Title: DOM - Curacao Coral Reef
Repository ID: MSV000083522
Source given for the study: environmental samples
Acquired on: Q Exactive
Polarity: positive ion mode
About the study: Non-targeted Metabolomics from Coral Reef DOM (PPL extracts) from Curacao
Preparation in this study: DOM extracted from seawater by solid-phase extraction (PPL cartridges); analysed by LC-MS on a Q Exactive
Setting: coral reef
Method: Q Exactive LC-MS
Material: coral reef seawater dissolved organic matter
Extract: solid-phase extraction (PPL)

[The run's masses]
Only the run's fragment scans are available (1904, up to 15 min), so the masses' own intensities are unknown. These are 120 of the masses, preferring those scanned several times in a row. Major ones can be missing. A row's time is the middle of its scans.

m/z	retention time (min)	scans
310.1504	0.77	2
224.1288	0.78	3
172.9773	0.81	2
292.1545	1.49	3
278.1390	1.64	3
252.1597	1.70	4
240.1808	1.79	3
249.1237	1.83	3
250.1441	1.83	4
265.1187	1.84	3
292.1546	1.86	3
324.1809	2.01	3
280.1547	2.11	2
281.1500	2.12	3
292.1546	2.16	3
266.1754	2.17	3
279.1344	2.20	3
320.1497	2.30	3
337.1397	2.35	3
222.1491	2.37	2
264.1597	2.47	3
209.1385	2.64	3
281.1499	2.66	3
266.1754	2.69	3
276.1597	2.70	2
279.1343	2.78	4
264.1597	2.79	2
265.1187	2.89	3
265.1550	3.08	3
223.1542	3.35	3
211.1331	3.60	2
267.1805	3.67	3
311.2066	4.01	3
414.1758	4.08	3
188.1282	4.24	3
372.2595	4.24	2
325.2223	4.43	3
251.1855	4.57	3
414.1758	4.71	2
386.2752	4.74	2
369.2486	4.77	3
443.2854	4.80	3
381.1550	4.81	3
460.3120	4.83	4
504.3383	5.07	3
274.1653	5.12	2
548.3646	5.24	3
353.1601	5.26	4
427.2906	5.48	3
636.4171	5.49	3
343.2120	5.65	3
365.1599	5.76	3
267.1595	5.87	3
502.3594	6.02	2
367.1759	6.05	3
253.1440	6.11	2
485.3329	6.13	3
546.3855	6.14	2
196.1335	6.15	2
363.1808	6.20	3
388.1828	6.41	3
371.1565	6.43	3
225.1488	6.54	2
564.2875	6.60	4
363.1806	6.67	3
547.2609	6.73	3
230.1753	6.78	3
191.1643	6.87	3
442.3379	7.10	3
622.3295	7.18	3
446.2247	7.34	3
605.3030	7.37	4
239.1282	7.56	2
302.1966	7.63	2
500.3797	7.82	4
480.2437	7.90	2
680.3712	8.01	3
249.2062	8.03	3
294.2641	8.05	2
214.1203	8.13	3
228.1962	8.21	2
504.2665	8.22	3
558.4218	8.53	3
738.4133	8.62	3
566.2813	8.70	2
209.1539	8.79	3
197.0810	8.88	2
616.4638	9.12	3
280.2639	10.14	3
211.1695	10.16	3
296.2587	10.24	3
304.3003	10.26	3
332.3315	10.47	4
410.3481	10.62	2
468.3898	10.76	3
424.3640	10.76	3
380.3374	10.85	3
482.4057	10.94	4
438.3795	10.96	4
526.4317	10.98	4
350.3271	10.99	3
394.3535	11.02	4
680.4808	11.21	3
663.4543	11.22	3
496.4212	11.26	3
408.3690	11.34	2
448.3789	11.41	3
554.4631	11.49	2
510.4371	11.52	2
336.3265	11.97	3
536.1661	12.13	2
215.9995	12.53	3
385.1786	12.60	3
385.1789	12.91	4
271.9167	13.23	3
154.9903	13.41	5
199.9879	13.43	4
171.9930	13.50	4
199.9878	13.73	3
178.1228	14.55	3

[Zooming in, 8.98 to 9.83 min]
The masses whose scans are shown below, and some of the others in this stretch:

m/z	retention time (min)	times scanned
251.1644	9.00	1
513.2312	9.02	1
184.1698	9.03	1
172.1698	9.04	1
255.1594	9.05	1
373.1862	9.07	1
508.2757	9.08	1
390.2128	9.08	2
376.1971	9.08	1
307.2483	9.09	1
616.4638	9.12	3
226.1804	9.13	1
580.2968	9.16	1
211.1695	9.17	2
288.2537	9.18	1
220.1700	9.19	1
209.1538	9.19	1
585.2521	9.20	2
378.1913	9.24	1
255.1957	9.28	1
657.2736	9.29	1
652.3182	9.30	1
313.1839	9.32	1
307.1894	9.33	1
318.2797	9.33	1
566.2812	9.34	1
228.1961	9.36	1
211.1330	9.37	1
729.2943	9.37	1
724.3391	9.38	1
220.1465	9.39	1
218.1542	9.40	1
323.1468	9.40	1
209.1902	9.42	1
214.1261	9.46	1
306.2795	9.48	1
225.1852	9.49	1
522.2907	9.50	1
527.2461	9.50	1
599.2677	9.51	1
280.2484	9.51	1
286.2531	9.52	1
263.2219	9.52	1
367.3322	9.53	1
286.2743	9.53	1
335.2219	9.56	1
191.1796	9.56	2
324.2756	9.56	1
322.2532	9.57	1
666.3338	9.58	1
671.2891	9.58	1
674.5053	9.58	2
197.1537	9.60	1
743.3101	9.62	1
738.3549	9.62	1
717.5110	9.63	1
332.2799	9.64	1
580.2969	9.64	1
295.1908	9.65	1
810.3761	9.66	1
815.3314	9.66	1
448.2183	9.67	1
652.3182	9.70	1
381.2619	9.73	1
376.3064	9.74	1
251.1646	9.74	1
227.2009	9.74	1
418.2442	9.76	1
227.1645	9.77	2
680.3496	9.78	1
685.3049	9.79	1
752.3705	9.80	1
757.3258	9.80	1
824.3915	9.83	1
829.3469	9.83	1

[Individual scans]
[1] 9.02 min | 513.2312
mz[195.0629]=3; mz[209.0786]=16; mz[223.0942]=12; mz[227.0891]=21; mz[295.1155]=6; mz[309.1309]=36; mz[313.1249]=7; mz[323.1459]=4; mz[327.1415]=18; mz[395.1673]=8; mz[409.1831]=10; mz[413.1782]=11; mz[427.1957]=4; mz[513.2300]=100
Likely formula C23H38O11 ([M+Na]+, ion C23H38NaO11+).
Peak assignments:
- 195.0629: C8H12NaO4+
- 209.0786: C9H14NaO4+
- 223.0942: C10H16NaO4+
- 227.0891: C9H16NaO5+
- 295.1155: C13H20NaO6+
- 309.1309: C14H22NaO6+
- 313.1249: C13H22NaO7+
- 323.1459: C15H24NaO6+
- 327.1415: C14H24NaO7+
- 395.1673: C18H28NaO8+
- 409.1831: C19H30NaO8+
- 413.1782: C18H30NaO9+
- 427.1957: C21H31O9+
- 513.2300: precursor

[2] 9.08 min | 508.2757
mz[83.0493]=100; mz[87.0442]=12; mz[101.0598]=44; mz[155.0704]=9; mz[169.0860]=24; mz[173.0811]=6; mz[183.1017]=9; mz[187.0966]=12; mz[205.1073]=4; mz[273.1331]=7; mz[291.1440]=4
Comes out with scan 1, and together they fit one molecule, C23H38O11, as [M+Na]+ there and [M+NH4]+ here. That would make the ion C23H42NO11+.
Peak assignments:
- 83.0493: C5H7O+
- 87.0442: C4H7O2+
- 101.0598: C5H9O2+
- 155.0704: C8H11O3+
- 169.0860: C9H13O3+
- 173.0811: C8H13O4+
- 183.1017: C10H15O3+
- 187.0966: C9H15O4+
- 205.1073: C9H17O5+
- 273.1331: C13H21O6+
- 291.1440: C13H23O7+

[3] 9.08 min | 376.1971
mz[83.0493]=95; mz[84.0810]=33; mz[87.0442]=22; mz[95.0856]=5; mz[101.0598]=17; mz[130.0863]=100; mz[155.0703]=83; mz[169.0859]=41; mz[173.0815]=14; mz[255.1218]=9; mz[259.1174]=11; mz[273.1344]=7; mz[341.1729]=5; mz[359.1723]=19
Ion formula C17H30NO8+; adduct and structure open. Class: Carboxylic acids and derivatives.
Peak assignments:
- 83.0493: C5H7O+
- 87.0442: C4H7O2+
- 95.0856: C7H11+
- 101.0598: C5H9O2+
- 155.0703: C8H11O3+
- 169.0859: C9H13O3+
- 173.0815: C8H13O4+
- 255.1218: C13H19O5+
- 259.1174: C12H19O6+

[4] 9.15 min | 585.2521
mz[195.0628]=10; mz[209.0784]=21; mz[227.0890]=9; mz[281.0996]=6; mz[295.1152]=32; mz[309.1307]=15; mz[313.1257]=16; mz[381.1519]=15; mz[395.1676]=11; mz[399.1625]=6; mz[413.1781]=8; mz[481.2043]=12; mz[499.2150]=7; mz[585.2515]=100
Likely formula C26H42O13 ([M+Na]+, ion C26H42NaO13+).
Peak assignments:
- 195.0628: C8H12NaO4+
- 209.0784: C9H14NaO4+
- 227.0890: C9H16NaO5+
- 281.0996: C12H18NaO6+
- 295.1152: C13H20NaO6+
- 309.1307: C14H22NaO6+
- 313.1257: C13H22NaO7+
- 381.1519: C17H26NaO8+
- 395.1676: C18H28NaO8+
- 399.1625: C17H28NaO9+
- 413.1781: C18H30NaO9+
- 481.2043: C22H34NaO10+
- 499.2150: C22H36NaO11+ (loss of C4H6O2)
- 585.2515: precursor

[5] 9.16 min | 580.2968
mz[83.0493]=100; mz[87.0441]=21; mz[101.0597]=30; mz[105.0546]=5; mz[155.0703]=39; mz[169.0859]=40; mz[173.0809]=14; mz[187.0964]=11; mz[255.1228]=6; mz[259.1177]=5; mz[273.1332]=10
Elutes with scan 4, and together they fit one molecule, C26H42O13, as [M+Na]+ there and [M+NH4]+ here. The ion is then C26H46NO13+.
Peak assignments:
- 83.0493: C5H7O+
- 87.0441: C4H7O2+
- 101.0597: C5H9O2+
- 105.0546: C4H9O3+
- 155.0703: C8H11O3+
- 169.0859: C9H13O3+
- 173.0809: C8H13O4+
- 187.0964: C9H15O4+
- 255.1228: C13H19O5+
- 259.1177: C12H19O6+
- 273.1332: C13H21O6+

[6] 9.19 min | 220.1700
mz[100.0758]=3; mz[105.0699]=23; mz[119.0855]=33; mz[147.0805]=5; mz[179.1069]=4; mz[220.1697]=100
Likely formula C14H21NO ([M+H]+, ion C14H22NO+).
Peak assignments:
- 100.0758: C5H10NO+
- 105.0699: C8H9+
- 119.0855: C9H11+
- 147.0805: C10H11O+ (loss of C4H11N)
- 220.1697: precursor

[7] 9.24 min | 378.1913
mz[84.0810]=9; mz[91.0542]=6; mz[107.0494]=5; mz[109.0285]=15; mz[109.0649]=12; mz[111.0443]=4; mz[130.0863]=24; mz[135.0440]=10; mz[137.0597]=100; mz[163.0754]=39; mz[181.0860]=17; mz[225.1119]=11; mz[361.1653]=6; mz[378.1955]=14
Ion formula C20H28NO6+; adduct and structure open.
Peak assignments:
- 91.0542: C7H7+
- 107.0494: C7H7O+
- 109.0285: C6H5O2+
- 109.0649: C7H9O+
- 111.0443: C6H7O2+
- 135.0440: C8H7O2+
- 137.0597: C8H9O2+
- 163.0754: C10H11O2+
- 181.0860: C10H13O3+
- 225.1119: C12H17O4+
- 361.1653: C20H25O6+ (loss of NH3)
- 378.1955: precursor

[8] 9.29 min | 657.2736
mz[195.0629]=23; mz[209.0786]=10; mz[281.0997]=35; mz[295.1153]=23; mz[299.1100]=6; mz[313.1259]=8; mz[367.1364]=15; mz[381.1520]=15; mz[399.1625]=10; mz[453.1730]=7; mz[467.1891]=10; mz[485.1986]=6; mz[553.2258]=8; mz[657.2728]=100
Likely formula C29H46O15 ([M+Na]+, ion C29H46NaO15+). Class: Carboxylic acids and derivatives.
Peak assignments:
- 195.0629: C8H12NaO4+
- 209.0786: C9H14NaO4+
- 281.0997: C12H18NaO6+
- 295.1153: C13H20NaO6+
- 299.1100: C12H20NaO7+
- 313.1259: C13H22NaO7+
- 367.1364: C16H24NaO8+
- 381.1520: C17H26NaO8+
- 399.1625: C17H28NaO9+
- 453.1730: C20H30NaO10+
- 467.1891: C21H32NaO10+
- 485.1986: C21H34NaO11+
- 553.2258: C25H38NaO12+
- 657.2728: precursor

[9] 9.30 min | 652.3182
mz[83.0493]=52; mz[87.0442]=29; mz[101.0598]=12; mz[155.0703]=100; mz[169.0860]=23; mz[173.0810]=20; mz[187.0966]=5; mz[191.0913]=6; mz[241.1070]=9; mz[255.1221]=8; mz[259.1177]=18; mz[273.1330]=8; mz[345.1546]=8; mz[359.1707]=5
Comes out with scan 8, and together they fit one molecule, C29H46O15, as [M+Na]+ there and [M+NH4]+ here. That would make the ion C29H50NO15+.
Peak assignments:
- 83.0493: C5H7O+
- 87.0442: C4H7O2+
- 101.0598: C5H9O2+
- 155.0703: C8H11O3+
- 169.0860: C9H13O3+
- 173.0810: C8H13O4+
- 187.0966: C9H15O4+
- 191.0913: C8H15O5+
- 241.1070: C12H17O5+
- 255.1221: C13H19O5+
- 259.1177: C12H19O6+
- 273.1330: C13H21O6+
- 345.1546: C16H25O8+
- 359.1707: C17H27O8+

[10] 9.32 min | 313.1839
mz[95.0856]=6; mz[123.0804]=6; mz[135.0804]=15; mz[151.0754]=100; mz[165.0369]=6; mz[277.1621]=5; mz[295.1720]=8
Ion formula probably C17H29O3S+.
Peak assignments:
- 95.0856: C7H11+
- 123.0804: C8H11O+
- 135.0804: C9H11O+
- 151.0754: C9H11O2+
- 165.0369: C9H9OS+
- 277.1621: C17H25OS+ (loss of 2 H2O)
- 295.1720: C17H27O2S+ (loss of H2O)

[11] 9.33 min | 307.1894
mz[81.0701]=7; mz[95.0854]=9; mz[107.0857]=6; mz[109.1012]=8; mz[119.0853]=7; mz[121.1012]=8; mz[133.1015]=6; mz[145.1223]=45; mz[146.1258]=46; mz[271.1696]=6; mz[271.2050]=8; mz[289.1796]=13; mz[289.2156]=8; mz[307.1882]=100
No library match. No formula scored well. Losses from the precursor: H2O to 289.1796. By mass alone: 145.1223 C8H17O2+, 133.1015 C10H13+, 121.1012 C9H13+, 119.0853 C9H11+, 109.1012 C8H13+, 107.0857 C8H11+, 95.0854 C7H11+, 81.0701 C6H9+.

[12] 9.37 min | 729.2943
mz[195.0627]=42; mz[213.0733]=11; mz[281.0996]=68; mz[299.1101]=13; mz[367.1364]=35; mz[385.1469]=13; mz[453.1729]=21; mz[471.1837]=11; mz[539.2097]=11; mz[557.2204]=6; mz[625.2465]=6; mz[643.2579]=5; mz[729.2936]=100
Likely formula C32H50O17 ([M+Na]+, ion C32H50NaO17+). Class: Carboxylic acids and derivatives.
Peak assignments:
- 195.0627: C8H12NaO4+
- 213.0733: C8H14NaO5+
- 281.0996: C12H18NaO6+
- 299.1101: C12H20NaO7+
- 367.1364: C16H24NaO8+
- 385.1469: C16H26NaO9+
- 453.1729: C20H30NaO10+
- 471.1837: C20H32NaO11+
- 539.2097: C24H36NaO12+
- 557.2204: C24H38NaO13+
- 625.2465: C28H42NaO14+
- 729.2936: precursor
Candidates for C32H50O17 [M+Na]+, with the chance of each:
- 23% CC(O)CC(=O)OC(C)CC(=O)OC(C)CC(=O)OC(C)CC(=O)OC(C)CC(=O)OC(C)CC(=O)OC(C)CC(=O)OC(C)CC(=O)O (in silico)
- 77% other

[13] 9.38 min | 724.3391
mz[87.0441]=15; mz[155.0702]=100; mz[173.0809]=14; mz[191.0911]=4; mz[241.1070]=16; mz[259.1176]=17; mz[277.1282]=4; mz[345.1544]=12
Elutes with scan 12, and the two masses fit one molecule, C32H50O17, as [M+Na]+ there and [M+NH4]+ here. That would make the ion C32H54NO17+.
Peak assignments:
- 87.0441: C4H7O2+
- 155.0702: C8H11O3+
- 173.0809: C8H13O4+
- 191.0911: C8H15O5+
- 241.1070: C12H17O5+
- 259.1176: C12H19O6+
- 277.1282: C12H21O7+
- 345.1544: C16H25O8+
Candidates for C32H50O17 [M+NH4]+, with the chance of each:
- 24% CC(O)CC(=O)OC(C)CC(=O)OC(C)CC(=O)OC(C)CC(=O)OC(C)CC(=O)OC(C)CC(=O)OC(C)CC(=O)OC(C)CC(=O)O (in silico)
- 76% other

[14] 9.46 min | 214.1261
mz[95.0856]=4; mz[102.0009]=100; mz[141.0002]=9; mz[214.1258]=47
Octhilinone, CCCCCCCCn1sccc1=O; C11H19NOS, [M+H]+. No standard was run.
Peak assignments:
- 95.0856: C7H11+
- 102.0009: C3H4NOS+
- 214.1258: precursor
Candidates for C11H19NOS [M+H]+, with the chance of each:
- 92% Octhilinone, CCCCCCCCn1sccc1=O
- 8% other

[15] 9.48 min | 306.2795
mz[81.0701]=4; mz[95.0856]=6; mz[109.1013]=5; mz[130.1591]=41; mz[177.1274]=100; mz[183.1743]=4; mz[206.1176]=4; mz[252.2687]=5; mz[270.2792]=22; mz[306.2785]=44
Likely formula C20H35NO ([M+H]+, ion C20H36NO+). Class: Benzene and substituted derivatives.
Peak assignments:
- 81.0701: C6H9+
- 95.0856: C7H11+
- 109.1013: C8H13+
- 130.1591: C8H20N+
- 177.1274: C12H17O+
- 183.1743: C12H23O+
- 252.2687: C17H34N+ (loss of C3H2O)
- 306.2785: precursor
Candidates for C20H35NO [M+H]+, with the chance of each:
- 34% 2-tert-butyl-6-[(dibutylamino)methyl]-4-methylphenol, CCCCN(CCCC)Cc1cc(C)cc(C(C)(C)C)c1O
- 4% 2-tert-butyl-4-[(dibutylamino)methyl]-6-methylphenol, CCCCN(CCCC)Cc1cc(C)c(O)c(C(C)(C)C)c1
- 62% other

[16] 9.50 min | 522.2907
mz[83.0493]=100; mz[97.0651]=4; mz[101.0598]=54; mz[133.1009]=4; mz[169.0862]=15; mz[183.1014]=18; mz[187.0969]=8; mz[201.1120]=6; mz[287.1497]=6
Likely formula C24H40O11 ([M+NH4]+, ion C24H44NO11+). Class: Carboxylic acids and derivatives.
Peak assignments:
- 83.0493: C5H7O+
- 97.0651: C6H9O+
- 101.0598: C5H9O2+
- 133.1009: C10H13+
- 169.0862: C9H13O3+
- 183.1014: C10H15O3+
- 187.0969: C9H15O4+
- 201.1120: C10H17O4+
- 287.1497: C14H23O6+

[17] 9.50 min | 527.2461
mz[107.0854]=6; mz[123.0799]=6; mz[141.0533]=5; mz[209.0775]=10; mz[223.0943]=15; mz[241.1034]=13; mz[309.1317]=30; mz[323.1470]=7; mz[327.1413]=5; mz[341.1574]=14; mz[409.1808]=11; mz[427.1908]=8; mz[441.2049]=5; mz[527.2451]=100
Comes out with scan 16, and the two masses fit one molecule, C24H40O11, as [M+NH4]+ there and [M+Na]+ here. So this ion is probably C24H40NaO11+.
Peak assignments:
- 107.0854: C8H11+
- 123.0799: C8H11O+
- 223.0943: C10H16NaO4+
- 309.1317: C14H22NaO6+
- 323.1470: C15H24NaO6+
- 327.1413: C14H24NaO7+
- 341.1574: C15H26NaO7+
- 527.2451: precursor

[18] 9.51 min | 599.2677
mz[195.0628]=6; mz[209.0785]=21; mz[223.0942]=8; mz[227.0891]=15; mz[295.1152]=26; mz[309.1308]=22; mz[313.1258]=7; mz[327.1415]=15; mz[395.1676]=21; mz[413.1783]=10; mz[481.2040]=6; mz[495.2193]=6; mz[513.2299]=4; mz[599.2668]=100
Likely formula C27H44O13 ([M+Na]+, ion C27H44NaO13+). This ion alone may not settle the call.
Peak assignments:
- 195.0628: C8H12NaO4+
- 209.0785: C9H14NaO4+
- 223.0942: C10H16NaO4+
- 227.0891: C9H16NaO5+
- 295.1152: C13H20NaO6+
- 309.1308: C14H22NaO6+
- 313.1258: C13H22NaO7+
- 327.1415: C14H24NaO7+
- 395.1676: C18H28NaO8+
- 413.1783: C18H30NaO9+
- 481.2040: C22H34NaO10+
- 495.2193: C23H36NaO10+
- 513.2299: C23H38NaO11+ (loss of C4H6O2)
- 599.2668: precursor

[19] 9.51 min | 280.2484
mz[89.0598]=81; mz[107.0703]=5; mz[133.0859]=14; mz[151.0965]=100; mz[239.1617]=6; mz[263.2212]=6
Likely formula C14H30O4 ([M+NH4]+, ion C14H34NO4+). Class: Organooxygen compounds.
Peak assignments:
- 107.0703: C4H11O3+
- 151.0965: C6H15O4+
- 263.2212: C14H31O4+ (loss of NH3)
Candidates for C14H30O4 [M+NH4]+, with the chance of each:
- 43% 2-[2-(2-octoxyethoxy)ethoxy]ethanol, CCCCCCCCOCCOCCOCCO
- 57% other

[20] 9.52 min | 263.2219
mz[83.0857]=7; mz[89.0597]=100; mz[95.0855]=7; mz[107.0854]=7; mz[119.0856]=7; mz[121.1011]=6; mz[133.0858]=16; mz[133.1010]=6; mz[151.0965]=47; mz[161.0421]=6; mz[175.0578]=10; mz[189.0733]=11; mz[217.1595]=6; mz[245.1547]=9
Elutes with scan 19, and together they fit one molecule, C14H30O4, as [M+NH4]+ there and [M+H]+ here. Tentatively 2-[2-(2-octoxyethoxy)ethoxy]ethanol, CCCCCCCCOCCOCCOCCO or a related isomer (C14H30O4, [M+H]+). Class: Organooxygen compounds.
Peak assignments:
- 83.0857: C6H11+
- 95.0855: C7H11+
- 107.0854: C8H11+
- 119.0856: C9H11+
- 121.1011: C9H13+
- 133.1010: C10H13+
- 151.0965: C6H15O4+
Candidates for C14H30O4 [M+H]+, with the chance of each:
- 14% 2-[2-(2-octoxyethoxy)ethoxy]ethanol, CCCCCCCCOCCOCCOCCO
- 86% other

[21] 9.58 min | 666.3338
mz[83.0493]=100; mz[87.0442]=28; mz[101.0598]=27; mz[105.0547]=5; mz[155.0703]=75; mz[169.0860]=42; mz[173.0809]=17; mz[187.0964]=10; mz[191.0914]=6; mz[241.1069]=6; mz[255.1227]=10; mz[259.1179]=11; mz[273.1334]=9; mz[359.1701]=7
Likely formula C30H48O15 ([M+NH4]+, ion C30H52NO15+). Class: Carboxylic acids and derivatives.
Peak assignments:
- 83.0493: C5H7O+
- 87.0442: C4H7O2+
- 101.0598: C5H9O2+
- 105.0547: C4H9O3+
- 155.0703: C8H11O3+
- 169.0860: C9H13O3+
- 173.0809: C8H13O4+
- 187.0964: C9H15O4+
- 191.0914: C8H15O5+
- 241.1069: C12H17O5+
- 255.1227: C13H19O5+
- 259.1179: C12H19O6+
- 273.1334: C13H21O6+
- 359.1701: C17H27O8+

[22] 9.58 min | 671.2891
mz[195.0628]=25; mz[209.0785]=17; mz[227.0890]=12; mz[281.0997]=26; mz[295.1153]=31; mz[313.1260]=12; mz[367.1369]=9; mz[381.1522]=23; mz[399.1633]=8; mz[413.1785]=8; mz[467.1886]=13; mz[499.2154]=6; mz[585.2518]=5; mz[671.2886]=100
Elutes with scan 21, and the two masses fit one molecule, C30H48O15, as [M+NH4]+ there and [M+Na]+ here. The ion is then C30H48NaO15+.
Peak assignments:
- 195.0628: C8H12NaO4+
- 209.0785: C9H14NaO4+
- 227.0890: C9H16NaO5+
- 281.0997: C12H18NaO6+
- 295.1153: C13H20NaO6+
- 313.1260: C13H22NaO7+
- 367.1369: C16H24NaO8+
- 381.1522: C17H26NaO8+
- 399.1633: C17H28NaO9+
- 413.1785: C18H30NaO9+
- 467.1886: C21H32NaO10+
- 499.2154: C22H36NaO11+
- 585.2518: C26H42NaO13+ (loss of C4H6O2)
- 671.2886: precursor

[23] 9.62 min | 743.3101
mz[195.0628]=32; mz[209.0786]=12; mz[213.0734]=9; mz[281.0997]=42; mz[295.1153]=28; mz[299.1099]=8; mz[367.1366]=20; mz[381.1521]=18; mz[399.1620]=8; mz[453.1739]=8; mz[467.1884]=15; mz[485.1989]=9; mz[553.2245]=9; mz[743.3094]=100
Likely formula C33H52O17 ([M+Na]+, ion C33H52NaO17+). Class: Carboxylic acids and derivatives.
Peak assignments:
- 195.0628: C8H12NaO4+
- 209.0786: C9H14NaO4+
- 213.0734: C8H14NaO5+
- 281.0997: C12H18NaO6+
- 295.1153: C13H20NaO6+
- 299.1099: C12H20NaO7+
- 367.1366: C16H24NaO8+
- 381.1521: C17H26NaO8+
- 399.1620: C17H28NaO9+
- 453.1739: C20H30NaO10+
- 467.1884: C21H32NaO10+
- 485.1989: C21H34NaO11+
- 553.2245: C25H38NaO12+
- 743.3094: precursor
Candidates for C33H52O17 [M+Na]+, with the chance of each:
- 16% COC(=O)CC(C)OC(=O)CC(C)OC(=O)CC(C)OC(=O)CC(C)OC(=O)CC(C)OC(=O)CC(C)OC(=O)CC(C)OC(=O)CC(C)O (in silico)
- 84% other

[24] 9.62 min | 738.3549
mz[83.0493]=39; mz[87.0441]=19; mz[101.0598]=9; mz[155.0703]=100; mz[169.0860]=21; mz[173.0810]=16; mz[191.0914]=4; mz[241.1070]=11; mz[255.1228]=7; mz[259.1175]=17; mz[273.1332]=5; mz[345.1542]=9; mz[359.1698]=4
Comes out with scan 23, and together they fit one molecule, C33H52O17, as [M+Na]+ there and [M+NH4]+ here. The ion is then C33H56NO17+.
Peak assignments:
- 83.0493: C5H7O+
- 87.0441: C4H7O2+
- 101.0598: C5H9O2+
- 155.0703: C8H11O3+
- 169.0860: C9H13O3+
- 173.0810: C8H13O4+
- 191.0914: C8H15O5+
- 241.1070: C12H17O5+
- 255.1228: C13H19O5+
- 259.1175: C12H19O6+
- 273.1332: C13H21O6+
- 345.1542: C16H25O8+
- 359.1698: C17H27O8+

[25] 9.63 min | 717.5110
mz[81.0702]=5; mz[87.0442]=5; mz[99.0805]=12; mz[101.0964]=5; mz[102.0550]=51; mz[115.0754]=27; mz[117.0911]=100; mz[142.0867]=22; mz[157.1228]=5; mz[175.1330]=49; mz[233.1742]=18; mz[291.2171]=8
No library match. Formula candidates: C34H73N2O13+ 0.08. By mass alone: 142.0867 C7H12NO2+, 117.0911 C6H13O2+, 115.0754 C6H11O2+, 102.0550 C4H8NO2+, 99.0805 C6H11O+, 87.0442 C4H7O2+.

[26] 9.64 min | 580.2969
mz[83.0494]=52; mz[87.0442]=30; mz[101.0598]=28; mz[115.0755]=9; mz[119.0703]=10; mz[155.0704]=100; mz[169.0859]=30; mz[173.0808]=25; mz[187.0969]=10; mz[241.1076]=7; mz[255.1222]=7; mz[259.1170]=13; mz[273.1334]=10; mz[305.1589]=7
Likely formula C26H42O13 ([M+NH4]+, ion C26H46NO13+). Class: Carboxylic acids and derivatives.
Peak assignments:
- 83.0494: C5H7O+
- 87.0442: C4H7O2+
- 101.0598: C5H9O2+
- 115.0755: C6H11O2+
- 119.0703: C5H11O3+
- 155.0704: C8H11O3+
- 169.0859: C9H13O3+
- 173.0808: C8H13O4+
- 187.0969: C9H15O4+
- 241.1076: C12H17O5+
- 255.1222: C13H19O5+
- 259.1170: C12H19O6+
- 273.1334: C13H21O6+
- 305.1589: C14H25O7+

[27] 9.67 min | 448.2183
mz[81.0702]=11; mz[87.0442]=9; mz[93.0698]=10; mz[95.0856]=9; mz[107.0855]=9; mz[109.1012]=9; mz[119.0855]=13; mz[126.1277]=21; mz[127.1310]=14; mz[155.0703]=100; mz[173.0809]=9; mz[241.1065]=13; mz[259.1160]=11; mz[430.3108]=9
Ion formula C20H34NO10+; adduct and structure open.
Peak assignments:
- 81.0702: C6H9+
- 87.0442: C4H7O2+
- 93.0698: C7H9+
- 95.0856: C7H11+
- 107.0855: C8H11+
- 109.1012: C8H13+
- 119.0855: C9H11+
- 155.0703: C8H11O3+
- 173.0809: C8H13O4+
- 241.1065: C12H17O5+

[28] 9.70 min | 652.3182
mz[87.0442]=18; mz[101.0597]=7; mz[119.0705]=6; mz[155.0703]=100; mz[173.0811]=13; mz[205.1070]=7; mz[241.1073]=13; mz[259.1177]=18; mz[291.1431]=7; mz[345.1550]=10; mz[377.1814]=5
Likely formula C29H46O15 ([M+NH4]+, ion C29H50NO15+). Class: Carboxylic acids and derivatives.
Peak assignments:
- 87.0442: C4H7O2+
- 101.0597: C5H9O2+
- 119.0705: C5H11O3+
- 155.0703: C8H11O3+
- 173.0811: C8H13O4+
- 205.1070: C9H17O5+
- 241.1073: C12H17O5+
- 259.1177: C12H19O6+
- 291.1431: C13H23O7+
- 345.1550: C16H25O8+
- 377.1814: C17H29O9+
Candidates for C29H46O15 [M+NH4]+, with the chance of each:
- 15% COC(=O)CC(C)OC(=O)CC(C)OC(=O)CC(C)OC(=O)CC(C)OC(=O)CC(C)OC(=O)CC(C)OC(=O)CC(C)O (in silico)
- 85% other

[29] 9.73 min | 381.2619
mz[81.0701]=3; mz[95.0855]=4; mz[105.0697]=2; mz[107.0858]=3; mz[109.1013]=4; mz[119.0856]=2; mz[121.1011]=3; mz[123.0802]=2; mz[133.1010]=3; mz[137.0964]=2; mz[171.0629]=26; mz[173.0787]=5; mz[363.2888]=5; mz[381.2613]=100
Likely formula C20H38O5 ([M+Na]+, ion C20H38NaO5+). This ion alone may not settle the call.
Peak assignments:
- 81.0701: C6H9+
- 95.0855: C7H11+
- 105.0697: C8H9+
- 107.0858: C8H11+
- 109.1013: C8H13+
- 119.0856: C9H11+
- 121.1011: C9H13+
- 123.0802: C8H11O+
- 133.1010: C10H13+
- 137.0964: C9H13O+
- 171.0629: C6H12NaO4+
- 173.0787: C6H14NaO4+
- 381.2613: precursor

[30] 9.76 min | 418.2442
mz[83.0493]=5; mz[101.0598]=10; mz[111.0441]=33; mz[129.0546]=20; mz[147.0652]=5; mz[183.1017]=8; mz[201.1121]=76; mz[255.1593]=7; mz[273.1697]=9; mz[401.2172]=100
Ion formula C20H36NO8+; adduct and structure open. Class: Carboxylic acids and derivatives.
Peak assignments:
- 83.0493: C5H7O+
- 101.0598: C5H9O2+
- 111.0441: C6H7O2+
- 129.0546: C6H9O3+
- 147.0652: C6H11O4+
- 183.1017: C10H15O3+
- 201.1121: C10H17O4+
- 255.1593: C14H23O4+
- 273.1697: C14H25O5+
- 401.2172: C20H33O8+ (loss of NH3)

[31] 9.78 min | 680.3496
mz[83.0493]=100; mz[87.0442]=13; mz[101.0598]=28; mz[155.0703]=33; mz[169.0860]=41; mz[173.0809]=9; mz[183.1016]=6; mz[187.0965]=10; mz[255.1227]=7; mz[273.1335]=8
Likely formula C31H50O15 ([M+NH4]+, ion C31H54NO15+).
Peak assignments:
- 83.0493: C5H7O+
- 87.0442: C4H7O2+
- 101.0598: C5H9O2+
- 155.0703: C8H11O3+
- 169.0860: C9H13O3+
- 173.0809: C8H13O4+
- 183.1016: C10H15O3+
- 187.0965: C9H15O4+
- 255.1227: C13H19O5+
- 273.1335: C13H21O6+

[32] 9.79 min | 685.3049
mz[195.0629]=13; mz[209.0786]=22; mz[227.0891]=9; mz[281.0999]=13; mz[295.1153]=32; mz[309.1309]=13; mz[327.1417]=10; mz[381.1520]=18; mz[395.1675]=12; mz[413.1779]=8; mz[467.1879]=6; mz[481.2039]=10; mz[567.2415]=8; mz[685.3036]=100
Comes out with scan 31, and together they fit one molecule, C31H50O15, as [M+NH4]+ there and [M+Na]+ here. That would make the ion C31H50NaO15+.
Peak assignments:
- 195.0629: C8H12NaO4+
- 209.0786: C9H14NaO4+
- 227.0891: C9H16NaO5+
- 281.0999: C12H18NaO6+
- 295.1153: C13H20NaO6+
- 309.1309: C14H22NaO6+
- 327.1417: C14H24NaO7+
- 381.1520: C17H26NaO8+
- 395.1675: C18H28NaO8+
- 413.1779: C18H30NaO9+
- 467.1879: C21H32NaO10+
- 481.2039: C22H34NaO10+
- 567.2415: C26H40NaO12+
- 685.3036: precursor

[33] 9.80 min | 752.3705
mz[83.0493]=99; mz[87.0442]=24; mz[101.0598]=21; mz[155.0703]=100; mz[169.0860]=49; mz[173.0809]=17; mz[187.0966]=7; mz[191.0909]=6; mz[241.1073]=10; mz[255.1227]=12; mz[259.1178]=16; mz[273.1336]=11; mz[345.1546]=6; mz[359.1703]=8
Likely formula C34H54O17 ([M+NH4]+, ion C34H58NO17+). Class: Carboxylic acids and derivatives.
Peak assignments:
- 83.0493: C5H7O+
- 87.0442: C4H7O2+
- 101.0598: C5H9O2+
- 155.0703: C8H11O3+
- 169.0860: C9H13O3+
- 173.0809: C8H13O4+
- 187.0966: C9H15O4+
- 191.0909: C8H15O5+
- 241.1073: C12H17O5+
- 255.1227: C13H19O5+
- 259.1178: C12H19O6+
- 273.1336: C13H21O6+
- 345.1546: C16H25O8+
- 359.1703: C17H27O8+
Candidates for C34H54O17 [M+NH4]+, with the chance of each:
- 10% CCOC(=O)CC(C)OC(=O)CC(C)OC(=O)CC(C)OC(=O)CC(C)OC(=O)CC(C)OC(=O)CC(C)OC(=O)CC(C)OC(=O)CC(C)O (in silico)
- 90% other

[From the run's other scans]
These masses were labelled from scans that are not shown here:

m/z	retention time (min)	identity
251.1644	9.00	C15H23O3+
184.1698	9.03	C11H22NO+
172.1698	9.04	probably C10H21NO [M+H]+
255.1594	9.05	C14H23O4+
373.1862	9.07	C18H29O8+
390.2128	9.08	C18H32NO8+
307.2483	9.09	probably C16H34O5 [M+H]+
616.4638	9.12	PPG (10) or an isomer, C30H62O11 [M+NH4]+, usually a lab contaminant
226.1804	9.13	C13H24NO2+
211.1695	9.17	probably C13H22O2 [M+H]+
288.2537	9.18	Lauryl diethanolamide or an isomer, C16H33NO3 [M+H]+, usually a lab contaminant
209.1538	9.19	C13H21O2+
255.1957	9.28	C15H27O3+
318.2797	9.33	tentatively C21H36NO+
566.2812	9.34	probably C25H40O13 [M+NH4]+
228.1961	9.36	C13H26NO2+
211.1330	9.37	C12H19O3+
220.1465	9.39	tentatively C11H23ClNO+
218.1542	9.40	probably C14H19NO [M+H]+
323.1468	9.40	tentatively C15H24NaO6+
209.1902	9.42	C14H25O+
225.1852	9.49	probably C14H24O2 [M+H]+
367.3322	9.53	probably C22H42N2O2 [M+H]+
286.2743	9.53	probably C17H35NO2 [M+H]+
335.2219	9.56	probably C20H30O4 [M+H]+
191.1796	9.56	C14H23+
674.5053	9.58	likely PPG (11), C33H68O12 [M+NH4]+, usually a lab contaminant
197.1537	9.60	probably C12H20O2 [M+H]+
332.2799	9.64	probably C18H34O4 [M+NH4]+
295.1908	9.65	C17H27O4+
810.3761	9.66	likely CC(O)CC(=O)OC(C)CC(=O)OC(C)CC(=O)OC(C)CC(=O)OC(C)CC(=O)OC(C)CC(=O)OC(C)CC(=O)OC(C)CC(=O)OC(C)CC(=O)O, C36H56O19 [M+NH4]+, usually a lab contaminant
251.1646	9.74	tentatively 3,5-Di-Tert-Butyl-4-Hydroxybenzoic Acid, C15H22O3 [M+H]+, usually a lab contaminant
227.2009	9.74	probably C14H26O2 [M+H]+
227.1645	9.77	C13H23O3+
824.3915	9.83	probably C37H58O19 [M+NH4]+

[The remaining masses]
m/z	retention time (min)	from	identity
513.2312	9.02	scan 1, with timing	probably [M+Na]+ of the molecule that gives 508.2757 (C23H38O11)
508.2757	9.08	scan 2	probably C23H38O11 [M+NH4]+
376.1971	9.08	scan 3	C17H30NO8+
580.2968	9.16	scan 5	probably C26H42O13 [M+NH4]+
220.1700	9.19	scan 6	probably C14H21NO [M+H]+
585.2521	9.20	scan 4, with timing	probably [M+Na]+ of the molecule that gives 580.2968 (C26H42O13)
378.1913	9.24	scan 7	C20H28NO6+
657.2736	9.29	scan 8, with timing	probably [M+Na]+ of the molecule that gives 652.3182 (C29H46O15)
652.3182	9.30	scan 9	probably C29H46O15 [M+NH4]+
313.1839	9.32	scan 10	tentatively C17H29O3S+
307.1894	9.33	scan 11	not assigned
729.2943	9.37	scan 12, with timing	probably [M+Na]+ of the molecule that gives 724.3391 (C32H50O17)
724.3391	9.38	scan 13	probably C32H50O17 [M+NH4]+
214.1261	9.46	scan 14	Octhilinone, C11H19NOS [M+H]+, usually a lab contaminant
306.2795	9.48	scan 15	probably C20H35NO [M+H]+
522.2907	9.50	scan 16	probably C24H40O11 [M+NH4]+
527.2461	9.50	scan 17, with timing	probably [M+Na]+ of the molecule that gives 522.2907 (C24H40O11)
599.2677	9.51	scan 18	probably C27H44O13 [M+Na]+
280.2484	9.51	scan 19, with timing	probably [M+NH4]+ of the molecule that gives 263.2219 (tentatively 2-[2-(2-octoxyethoxy)ethoxy]ethanol or an isomer), usually a lab contaminant
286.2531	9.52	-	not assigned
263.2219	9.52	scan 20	tentatively 2-[2-(2-octoxyethoxy)ethoxy]ethanol or an isomer, C14H30O4 [M+H]+, usually a lab contaminant
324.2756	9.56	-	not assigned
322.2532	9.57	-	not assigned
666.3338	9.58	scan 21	probably C30H48O15 [M+NH4]+
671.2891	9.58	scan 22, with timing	probably [M+Na]+ of the molecule that gives 666.3338 (C30H48O15)
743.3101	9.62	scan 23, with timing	probably [M+Na]+ of the molecule that gives 738.3549 (C33H52O17)
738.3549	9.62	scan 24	probably C33H52O17 [M+NH4]+
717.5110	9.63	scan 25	not assigned
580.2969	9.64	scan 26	probably C26H42O13 [M+NH4]+
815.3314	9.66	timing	probably [M+Na]+ of the molecule that gives 810.3761 (C36H56O19), usually a lab contaminant
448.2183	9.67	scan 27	C20H34NO10+
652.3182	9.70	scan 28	probably C29H46O15 [M+NH4]+
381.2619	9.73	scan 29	probably C20H38O5 [M+Na]+
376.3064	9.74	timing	probably [M+NH4]+ of the molecule that gives 381.2619 (C20H38O5)
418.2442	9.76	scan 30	C20H36NO8+
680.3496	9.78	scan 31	probably C31H50O15 [M+NH4]+
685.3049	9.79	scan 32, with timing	probably [M+Na]+ of the molecule that gives 680.3496 (C31H50O15)
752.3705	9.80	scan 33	probably C34H54O17 [M+NH4]+
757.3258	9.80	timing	probably [M+Na]+ of the molecule that gives 752.3705 (C34H54O17)
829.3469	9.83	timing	probably [M+Na]+ of the molecule that gives 824.3915 (C37H58O19)

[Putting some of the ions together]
- At 9.08 min, 2 masses probably come from one molecule, C23H38O11: 508.2757 [M+NH4]+ and 513.2312 [M+Na]+.
- At 9.16 min, 2 masses probably come from one molecule, C26H42O13: 580.2968 [M+NH4]+ and 585.2521 [M+Na]+.
- At 9.30 min, 2 masses probably come from one molecule, C29H46O15: 652.3182 [M+NH4]+ and 657.2736 [M+Na]+.
- At 9.38 min, 2 masses probably come from one molecule, C32H50O17: 724.3391 [M+NH4]+ and 729.2943 [M+Na]+.
- At 9.50 min, 2 masses probably come from one molecule, C24H40O11: 522.2907 [M+NH4]+ and 527.2461 [M+Na]+.
- At 9.52 min, 2 masses probably come from one molecule, tentatively 2-[2-(2-octoxyethoxy)ethoxy]ethanol or an isomer (C14H30O4), usually a lab contaminant: 263.2219 [M+H]+ and 280.2484 [M+NH4]+.
- At 9.58 min, 2 masses probably come from one molecule, C30H48O15: 666.3338 [M+NH4]+ and 671.2891 [M+Na]+.
- At 9.62 min, 2 masses probably come from one molecule, C33H52O17: 738.3549 [M+NH4]+ and 743.3101 [M+Na]+.
- At 9.66 min, 2 masses probably come from one molecule, likely CC(O)CC(=O)OC(C)CC(=O)OC(C)CC(=O)OC(C)CC(=O)OC(C)CC(=O)OC(C)CC(=O)OC(C)CC(=O)OC(C)CC(=O)OC(C)CC(=O)O (C36H56O19), usually a lab contaminant: 810.3761 [M+NH4]+ and 815.3314 [M+Na]+.
- At 9.73 min, 2 masses probably come from one molecule, C20H38O5: 381.2619 [M+Na]+ and 376.3064 [M+NH4]+.
- At 9.78 min, 2 masses probably come from one molecule, C31H50O15: 680.3496 [M+NH4]+ and 685.3049 [M+Na]+.
- At 9.80 min, 2 masses probably come from one molecule, C34H54O17: 752.3705 [M+NH4]+ and 757.3258 [M+Na]+.
- At 9.83 min, 2 masses probably come from one molecule, C37H58O19: 824.3915 [M+NH4]+ and 829.3469 [M+Na]+.